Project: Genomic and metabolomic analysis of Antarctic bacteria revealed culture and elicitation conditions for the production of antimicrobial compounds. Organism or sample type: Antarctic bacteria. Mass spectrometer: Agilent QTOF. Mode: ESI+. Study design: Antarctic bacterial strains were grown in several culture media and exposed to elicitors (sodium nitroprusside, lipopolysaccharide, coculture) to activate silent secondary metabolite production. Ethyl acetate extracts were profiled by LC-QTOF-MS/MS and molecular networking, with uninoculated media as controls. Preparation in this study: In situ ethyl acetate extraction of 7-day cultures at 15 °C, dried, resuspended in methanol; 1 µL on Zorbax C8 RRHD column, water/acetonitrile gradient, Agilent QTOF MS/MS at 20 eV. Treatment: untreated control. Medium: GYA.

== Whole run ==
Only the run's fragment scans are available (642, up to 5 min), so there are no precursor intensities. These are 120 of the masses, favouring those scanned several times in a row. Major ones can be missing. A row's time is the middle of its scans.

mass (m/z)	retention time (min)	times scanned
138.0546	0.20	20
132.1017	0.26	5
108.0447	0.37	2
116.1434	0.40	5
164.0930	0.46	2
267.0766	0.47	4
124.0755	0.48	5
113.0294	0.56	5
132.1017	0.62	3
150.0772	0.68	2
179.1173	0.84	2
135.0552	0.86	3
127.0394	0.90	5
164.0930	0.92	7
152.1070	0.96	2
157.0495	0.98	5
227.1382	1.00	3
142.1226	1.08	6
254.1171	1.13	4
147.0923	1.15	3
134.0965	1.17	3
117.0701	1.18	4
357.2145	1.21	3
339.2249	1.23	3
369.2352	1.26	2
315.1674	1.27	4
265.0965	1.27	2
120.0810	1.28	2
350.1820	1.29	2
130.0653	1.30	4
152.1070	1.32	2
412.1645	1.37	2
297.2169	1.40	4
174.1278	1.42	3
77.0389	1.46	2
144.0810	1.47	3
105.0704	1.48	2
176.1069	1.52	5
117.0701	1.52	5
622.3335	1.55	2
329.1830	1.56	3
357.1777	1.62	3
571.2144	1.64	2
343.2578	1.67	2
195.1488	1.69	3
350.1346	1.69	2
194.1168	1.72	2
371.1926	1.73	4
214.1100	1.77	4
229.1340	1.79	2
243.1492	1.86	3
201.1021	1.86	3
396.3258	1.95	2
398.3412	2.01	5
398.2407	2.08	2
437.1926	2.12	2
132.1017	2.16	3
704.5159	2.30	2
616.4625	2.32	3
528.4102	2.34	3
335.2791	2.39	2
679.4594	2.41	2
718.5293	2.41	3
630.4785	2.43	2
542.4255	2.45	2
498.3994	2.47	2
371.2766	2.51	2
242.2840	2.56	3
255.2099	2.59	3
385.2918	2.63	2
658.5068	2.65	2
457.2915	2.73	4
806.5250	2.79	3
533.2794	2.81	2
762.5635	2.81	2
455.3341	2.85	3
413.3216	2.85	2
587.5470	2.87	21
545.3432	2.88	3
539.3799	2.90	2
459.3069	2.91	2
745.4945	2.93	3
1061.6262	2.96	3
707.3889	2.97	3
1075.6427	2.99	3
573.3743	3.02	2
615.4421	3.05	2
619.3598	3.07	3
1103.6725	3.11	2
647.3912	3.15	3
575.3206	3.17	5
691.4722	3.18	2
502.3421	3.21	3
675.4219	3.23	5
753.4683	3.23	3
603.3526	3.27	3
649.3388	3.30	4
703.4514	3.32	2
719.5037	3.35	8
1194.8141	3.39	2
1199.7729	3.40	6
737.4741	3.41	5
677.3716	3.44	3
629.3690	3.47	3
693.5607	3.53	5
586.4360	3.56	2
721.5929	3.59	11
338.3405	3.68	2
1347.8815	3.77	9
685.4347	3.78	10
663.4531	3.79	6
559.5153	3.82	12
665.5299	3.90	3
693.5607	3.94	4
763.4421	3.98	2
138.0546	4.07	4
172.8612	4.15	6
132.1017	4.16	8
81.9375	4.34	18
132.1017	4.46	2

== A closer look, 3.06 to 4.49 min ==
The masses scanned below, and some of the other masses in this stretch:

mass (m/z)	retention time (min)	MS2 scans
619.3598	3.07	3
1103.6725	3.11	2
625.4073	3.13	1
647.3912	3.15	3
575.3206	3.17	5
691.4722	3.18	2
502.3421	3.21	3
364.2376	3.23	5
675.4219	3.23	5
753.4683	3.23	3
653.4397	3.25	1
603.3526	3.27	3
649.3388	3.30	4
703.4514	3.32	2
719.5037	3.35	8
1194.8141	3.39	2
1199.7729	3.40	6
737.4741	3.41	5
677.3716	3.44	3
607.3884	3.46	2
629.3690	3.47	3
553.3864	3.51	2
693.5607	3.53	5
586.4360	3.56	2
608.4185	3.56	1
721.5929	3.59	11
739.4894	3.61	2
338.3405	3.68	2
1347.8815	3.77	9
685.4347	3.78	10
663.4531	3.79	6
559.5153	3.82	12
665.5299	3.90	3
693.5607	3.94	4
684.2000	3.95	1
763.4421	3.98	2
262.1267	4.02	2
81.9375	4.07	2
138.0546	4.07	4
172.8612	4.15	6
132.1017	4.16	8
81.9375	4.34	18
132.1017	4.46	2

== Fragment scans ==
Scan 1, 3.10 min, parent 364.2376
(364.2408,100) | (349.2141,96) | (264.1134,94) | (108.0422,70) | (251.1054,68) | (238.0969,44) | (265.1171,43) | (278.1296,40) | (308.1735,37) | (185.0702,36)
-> Ion C23H30N3O+, likely [M+H]+ of C23H29N3O; structure open. Estimated probability 0.71.
Peaks: 364.2408: C23H30N3O+ precursor; 308.1735: C19H22N3O+ (loss of C4H8); 278.1296: C17H16N3O+ (loss of C6H14); 264.1134: C16H14N3O+ (loss of C7H16); 238.0969: C14H12N3O+ (loss of C9H18); 185.0702: C11H9N2O+ (loss of C12H21N)

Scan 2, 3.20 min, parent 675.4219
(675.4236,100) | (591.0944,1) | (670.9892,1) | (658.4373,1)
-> Ion formula probably C40H60NaO7+. A better scan would help confirm this.

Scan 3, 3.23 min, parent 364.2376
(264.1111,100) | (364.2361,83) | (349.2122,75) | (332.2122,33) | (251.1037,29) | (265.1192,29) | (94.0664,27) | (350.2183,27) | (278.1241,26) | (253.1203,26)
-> The ion is C23H30N3O+. A better scan would help confirm this. Estimated probability 0.90.
Peaks: 364.2361: C23H30N3O+ precursor; 332.2122: C22H26N3+ (loss of CH4O); 264.1111: C16H14N3O+ (loss of C7H16); 94.0664: C6H8N+

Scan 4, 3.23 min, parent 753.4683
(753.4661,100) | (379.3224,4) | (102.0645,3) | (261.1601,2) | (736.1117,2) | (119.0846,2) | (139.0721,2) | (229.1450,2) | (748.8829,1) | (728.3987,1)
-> Small ions: 102.0645 C3H8N3O+. No confident formula. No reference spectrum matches.

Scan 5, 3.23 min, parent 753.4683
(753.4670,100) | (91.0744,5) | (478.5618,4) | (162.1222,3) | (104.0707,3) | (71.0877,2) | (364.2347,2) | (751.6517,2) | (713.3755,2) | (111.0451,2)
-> Small ions: 162.1222 C6H16N3O2+, 111.0451 C6H7O2+, 104.0707 C4H10NO2+, 91.0744 C4H11O2+. No confident formula. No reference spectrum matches.

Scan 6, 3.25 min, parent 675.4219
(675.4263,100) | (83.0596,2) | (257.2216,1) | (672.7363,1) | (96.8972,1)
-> Ion formula probably C40H60NaO7+. A better scan would help confirm this.

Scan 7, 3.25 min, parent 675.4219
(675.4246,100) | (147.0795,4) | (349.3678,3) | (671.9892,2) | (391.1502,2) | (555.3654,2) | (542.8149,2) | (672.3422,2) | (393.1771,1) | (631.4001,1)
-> Ion formula probably C40H60NaO7+. A better scan would help confirm this.

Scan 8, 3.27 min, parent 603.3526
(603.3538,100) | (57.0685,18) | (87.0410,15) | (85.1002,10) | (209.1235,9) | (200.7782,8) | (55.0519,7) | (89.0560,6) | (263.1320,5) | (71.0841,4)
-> Small ions: 85.1002 C6H13+, 71.0841 C5H11+, 57.0685 C4H9+. No confident formula. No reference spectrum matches.

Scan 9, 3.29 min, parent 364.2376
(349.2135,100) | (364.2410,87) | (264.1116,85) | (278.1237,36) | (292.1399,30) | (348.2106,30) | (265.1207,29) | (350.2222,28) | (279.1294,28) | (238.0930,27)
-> Ion C23H30N3O+, likely [M+H]+ of C23H29N3O; structure open. Estimated probability 0.74.
Peaks: 364.2410: C23H30N3O+ precursor; 350.2222: C22H28N3O+ (loss of CH2); 264.1116: C16H14N3O+ (loss of C7H16)

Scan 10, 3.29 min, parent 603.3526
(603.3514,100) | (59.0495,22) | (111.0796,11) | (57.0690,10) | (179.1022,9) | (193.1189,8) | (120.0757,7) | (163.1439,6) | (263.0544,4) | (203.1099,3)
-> Small ions: 59.0495 C3H7O+, 57.0690 C4H9+. No confident formula. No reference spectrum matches.

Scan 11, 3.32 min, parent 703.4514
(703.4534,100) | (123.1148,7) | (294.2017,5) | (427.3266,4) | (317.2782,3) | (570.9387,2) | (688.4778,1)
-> Ion C42H64NaO7+, likely [M+Na]+ of C42H64O7; structure open. A better scan would help confirm this. Estimated probability 0.78.
Structure candidates for C42H64O7 [M+Na]+, most likely first: CCCCCCCCCCCCCCCCCC(=O)OCC(O)C1OC(c2ccc(C)c(C)c2)OC2COC(c3ccc(C)c(C)c3)OC21: 0.35; something else: 0.65
Peaks: 703.4534: C42H64NaO7+ precursor; 317.2782: C20H38NaO+

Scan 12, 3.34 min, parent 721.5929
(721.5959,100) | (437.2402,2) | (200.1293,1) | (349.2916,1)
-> Ion formula probably C51H77O2+. A better scan would help confirm this.

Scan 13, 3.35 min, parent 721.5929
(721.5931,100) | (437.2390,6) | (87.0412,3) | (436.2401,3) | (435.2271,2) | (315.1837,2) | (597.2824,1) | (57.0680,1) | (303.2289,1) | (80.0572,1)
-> Ion formula probably C51H77O2+. A better scan would help confirm this.

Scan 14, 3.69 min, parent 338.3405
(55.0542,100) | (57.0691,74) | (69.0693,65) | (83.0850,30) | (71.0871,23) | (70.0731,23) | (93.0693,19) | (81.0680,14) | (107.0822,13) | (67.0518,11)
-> The ion is C22H44NO+. Estimated probability 1.00. Likely class: Fatty Acyls.
Peaks: 93.0693: C7H9+; 83.0850: C6H11+; 81.0680: C6H9+; 69.0693: C5H9+; 57.0691: C4H9+; 55.0542: C4H7+

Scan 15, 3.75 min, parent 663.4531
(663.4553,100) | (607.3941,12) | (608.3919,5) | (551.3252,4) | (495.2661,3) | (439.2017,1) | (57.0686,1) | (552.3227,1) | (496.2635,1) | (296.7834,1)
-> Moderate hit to Tris(2,4-di-tert-butylphenyl)phosphate, CC(C)(C)c1ccc(OP(=O)(Oc2ccc(C(C)(C)C)cc2C(C)(C)C)Oc2ccc(C(C)(C)C)cc2C(C)(C)C)c(C(C)(C)C)c1; C42H63O4P as [M+H]+. The formula is firmer than the structure. (Organic phosphoric acids and derivatives).
Peaks: 663.4553: C42H64O4P+ precursor; 607.3941: C38H56O4P+ (loss of C4H8); 551.3252: C34H48O4P+ (loss of C8H16); 495.2661: C30H40O4P+ (loss of C12H24); 439.2017: C26H32O4P+

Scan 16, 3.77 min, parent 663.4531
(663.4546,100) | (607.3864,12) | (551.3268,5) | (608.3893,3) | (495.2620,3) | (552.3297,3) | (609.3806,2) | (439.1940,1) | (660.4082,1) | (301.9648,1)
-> Tentative: Tris(2,4-di-tert-butylphenyl)phosphate (C42H63O4P, [M+H]+), CC(C)(C)c1ccc(OP(=O)(Oc2ccc(C(C)(C)C)cc2C(C)(C)C)Oc2ccc(C(C)(C)C)cc2C(C)(C)C)c(C(C)(C)C)c1, or a close isomer. Class: Organic acids and derivatives / Organic phosphoric acids and derivatives.
Peaks: 663.4546: C42H64O4P+ precursor; 607.3864: C38H56O4P+ (loss of C4H8); 551.3268: C34H48O4P+ (loss of C8H16)

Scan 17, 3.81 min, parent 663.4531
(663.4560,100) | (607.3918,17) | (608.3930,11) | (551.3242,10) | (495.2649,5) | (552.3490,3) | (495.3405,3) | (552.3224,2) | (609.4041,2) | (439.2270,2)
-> [M+H]+ of C42H63O4P. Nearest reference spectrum Tris(2,4-di-tert-butylphenyl)phosphate, CC(C)(C)c1ccc(OP(=O)(Oc2ccc(C(C)(C)C)cc2C(C)(C)C)Oc2ccc(C(C)(C)C)cc2C(C)(C)C)c(C(C)(C)C)c1; the fit is partial, so an isomer is as likely. (Organic phosphoric acids and derivatives).
Peaks: 663.4560: C42H64O4P+ precursor; 607.3918: C38H56O4P+ (loss of C4H8); 551.3242: C34H48O4P+ (loss of C8H16); 495.2649: C30H40O4P+ (loss of C12H24)

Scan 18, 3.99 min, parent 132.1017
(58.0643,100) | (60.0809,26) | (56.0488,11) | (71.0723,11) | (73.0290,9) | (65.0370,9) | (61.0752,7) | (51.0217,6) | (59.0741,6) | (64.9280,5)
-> The ion is C6H14NO2+. Estimated probability 1.00.
Structure candidates, most likely first: Beta-alanine betaine, C[N+](C)(C)CCC(=O)[O-] as [M]+: 0.26; Alanine betaine, CC(C(=O)[O-])[N+](C)(C)C as [M+H]+: 0.06; (3-hydroxy-2-oxopropyl)-trimethylazanium, C[N+](C)(C)CC(=O)CO as [M]+: 0.06; (2-methoxy-2-oxoethyl)-trimethylazanium, COC(=O)C[N+](C)(C)C as [M]+: 0.04; something else: 0.58
Peaks: 73.0290: C3H5O2+ (loss of C3H9N); 65.0370: C5H5+; 60.0809: C3H10N+ (loss of C3H4O2); 58.0643: C3H8N+ (loss of C3H6O2); 56.0488: C3H6N+ (loss of C3H8O2); 51.0217: C4H3+

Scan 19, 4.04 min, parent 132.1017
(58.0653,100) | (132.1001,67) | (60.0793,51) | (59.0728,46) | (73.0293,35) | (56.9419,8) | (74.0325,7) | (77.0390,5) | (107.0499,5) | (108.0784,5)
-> The ion is C6H14NO2+. Estimated probability 1.00. Likely class: Organonitrogen compounds.
Structure candidates for C6H13NO2 [M+H]+, most likely first: Beta-alanine betaine, C[N+](C)(C)CCC(=O)[O-]: 0.52; something else: 0.48
Peaks: 132.1001: C6H14NO2+ precursor; 73.0293: C3H5O2+ (loss of C3H9N); 60.0793: C3H10N+ (loss of C3H4O2); 58.0653: C3H8N+ (loss of C3H6O2)

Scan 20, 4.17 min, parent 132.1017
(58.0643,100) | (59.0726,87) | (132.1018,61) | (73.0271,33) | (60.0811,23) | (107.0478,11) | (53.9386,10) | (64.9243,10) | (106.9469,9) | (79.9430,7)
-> The ion is C6H14NO2+. Estimated probability 1.00. Likely class: Organonitrogen compounds.
Structure candidates for C6H13NO2 [M+H]+, most likely first: Beta-alanine betaine, C[N+](C)(C)CCC(=O)[O-]: 0.51; something else: 0.49
Peaks: 132.1018: C6H14NO2+ precursor; 73.0271: C3H5O2+ (loss of C3H9N); 60.0811: C3H10N+ (loss of C3H4O2); 58.0643: C3H8N+ (loss of C3H6O2)

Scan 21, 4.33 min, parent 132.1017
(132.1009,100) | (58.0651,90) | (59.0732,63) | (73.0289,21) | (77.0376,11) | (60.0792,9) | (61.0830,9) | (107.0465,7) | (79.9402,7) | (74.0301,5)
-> The ion is C6H14NO2+. Estimated probability 1.00. Likely class: Organonitrogen compounds.
Structure candidates for C6H13NO2 [M+H]+, most likely first: Beta-alanine betaine, C[N+](C)(C)CCC(=O)[O-]: 0.51; something else: 0.49
Peaks: 132.1009: C6H14NO2+ precursor; 73.0289: C3H5O2+ (loss of C3H9N); 58.0651: C3H8N+ (loss of C3H6O2)

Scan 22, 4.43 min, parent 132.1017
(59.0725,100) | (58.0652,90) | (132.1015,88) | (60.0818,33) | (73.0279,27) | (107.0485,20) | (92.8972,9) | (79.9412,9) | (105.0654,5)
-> The ion is C6H14NO2+. Estimated probability 1.00. Likely class: Organonitrogen compounds.
Structure candidates for C6H13NO2 [M+H]+, most likely first: Beta-alanine betaine, C[N+](C)(C)CCC(=O)[O-]: 0.52; something else: 0.48
Peaks: 132.1015: C6H14NO2+ precursor; 73.0279: C3H5O2+ (loss of C3H9N); 60.0818: C3H10N+ (loss of C3H4O2); 58.0652: C3H8N+ (loss of C3H6O2)

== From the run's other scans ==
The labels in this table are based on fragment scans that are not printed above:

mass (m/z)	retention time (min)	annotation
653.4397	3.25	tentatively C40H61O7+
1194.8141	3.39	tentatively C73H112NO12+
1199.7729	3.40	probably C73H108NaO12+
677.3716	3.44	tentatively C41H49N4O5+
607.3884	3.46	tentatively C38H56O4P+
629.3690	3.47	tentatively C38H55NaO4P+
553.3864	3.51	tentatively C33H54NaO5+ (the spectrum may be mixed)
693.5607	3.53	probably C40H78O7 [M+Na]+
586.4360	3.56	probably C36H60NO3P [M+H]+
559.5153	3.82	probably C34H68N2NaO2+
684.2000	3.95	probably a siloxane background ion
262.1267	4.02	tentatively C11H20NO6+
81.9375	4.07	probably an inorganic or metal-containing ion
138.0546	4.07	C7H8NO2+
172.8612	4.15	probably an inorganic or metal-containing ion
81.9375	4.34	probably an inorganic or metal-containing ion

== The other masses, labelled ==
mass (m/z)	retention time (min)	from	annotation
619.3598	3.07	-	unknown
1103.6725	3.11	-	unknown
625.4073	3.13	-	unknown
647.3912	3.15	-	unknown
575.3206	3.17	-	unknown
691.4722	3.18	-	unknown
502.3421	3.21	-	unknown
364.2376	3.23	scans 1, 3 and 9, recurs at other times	probably C23H29N3O [M+H]+ (perhaps background, or a peak's tail)
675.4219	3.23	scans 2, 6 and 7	tentatively C40H60NaO7+
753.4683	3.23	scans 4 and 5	unknown
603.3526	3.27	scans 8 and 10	unknown
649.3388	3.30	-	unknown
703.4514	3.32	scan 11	probably C42H64O7 [M+Na]+
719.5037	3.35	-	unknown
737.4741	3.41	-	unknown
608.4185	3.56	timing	probably [M+Na]+ of the molecule that gives 586.4360 (C36H60NO3P)
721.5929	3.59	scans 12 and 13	tentatively C51H77O2+
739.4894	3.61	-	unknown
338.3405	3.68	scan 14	C22H44NO+
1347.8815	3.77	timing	probably [2M+Na]+ of the molecule that gives 663.4531 (tentatively Tris(2,4-di-tert-butylphenyl)phosphate or an isomer), usually a lab contaminant
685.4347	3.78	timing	probably [M+Na]+ of the molecule that gives 663.4531 (tentatively Tris(2,4-di-tert-butylphenyl)phosphate or an isomer), usually a lab contaminant
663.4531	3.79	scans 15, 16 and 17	tentatively Tris(2,4-di-tert-butylphenyl)phosphate or an isomer, C42H63O4P [M+H]+, usually a lab contaminant
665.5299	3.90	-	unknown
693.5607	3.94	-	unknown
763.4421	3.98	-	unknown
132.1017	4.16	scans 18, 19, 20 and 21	C6H14NO2+
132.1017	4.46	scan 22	C6H14NO2+

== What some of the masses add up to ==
- At 3.56 min, 2 masses probably come from one molecule, C36H60NO3P: 586.4360 [M+H]+ and 608.4185 [M+Na]+.
- At 3.79 min, 3 masses probably come from one molecule, tentatively Tris(2,4-di-tert-butylphenyl)phosphate or an isomer (C42H63O4P), usually a lab contaminant: 663.4531 [M+H]+, 685.4347 [M+Na]+ and 1347.8815 [2M+Na]+.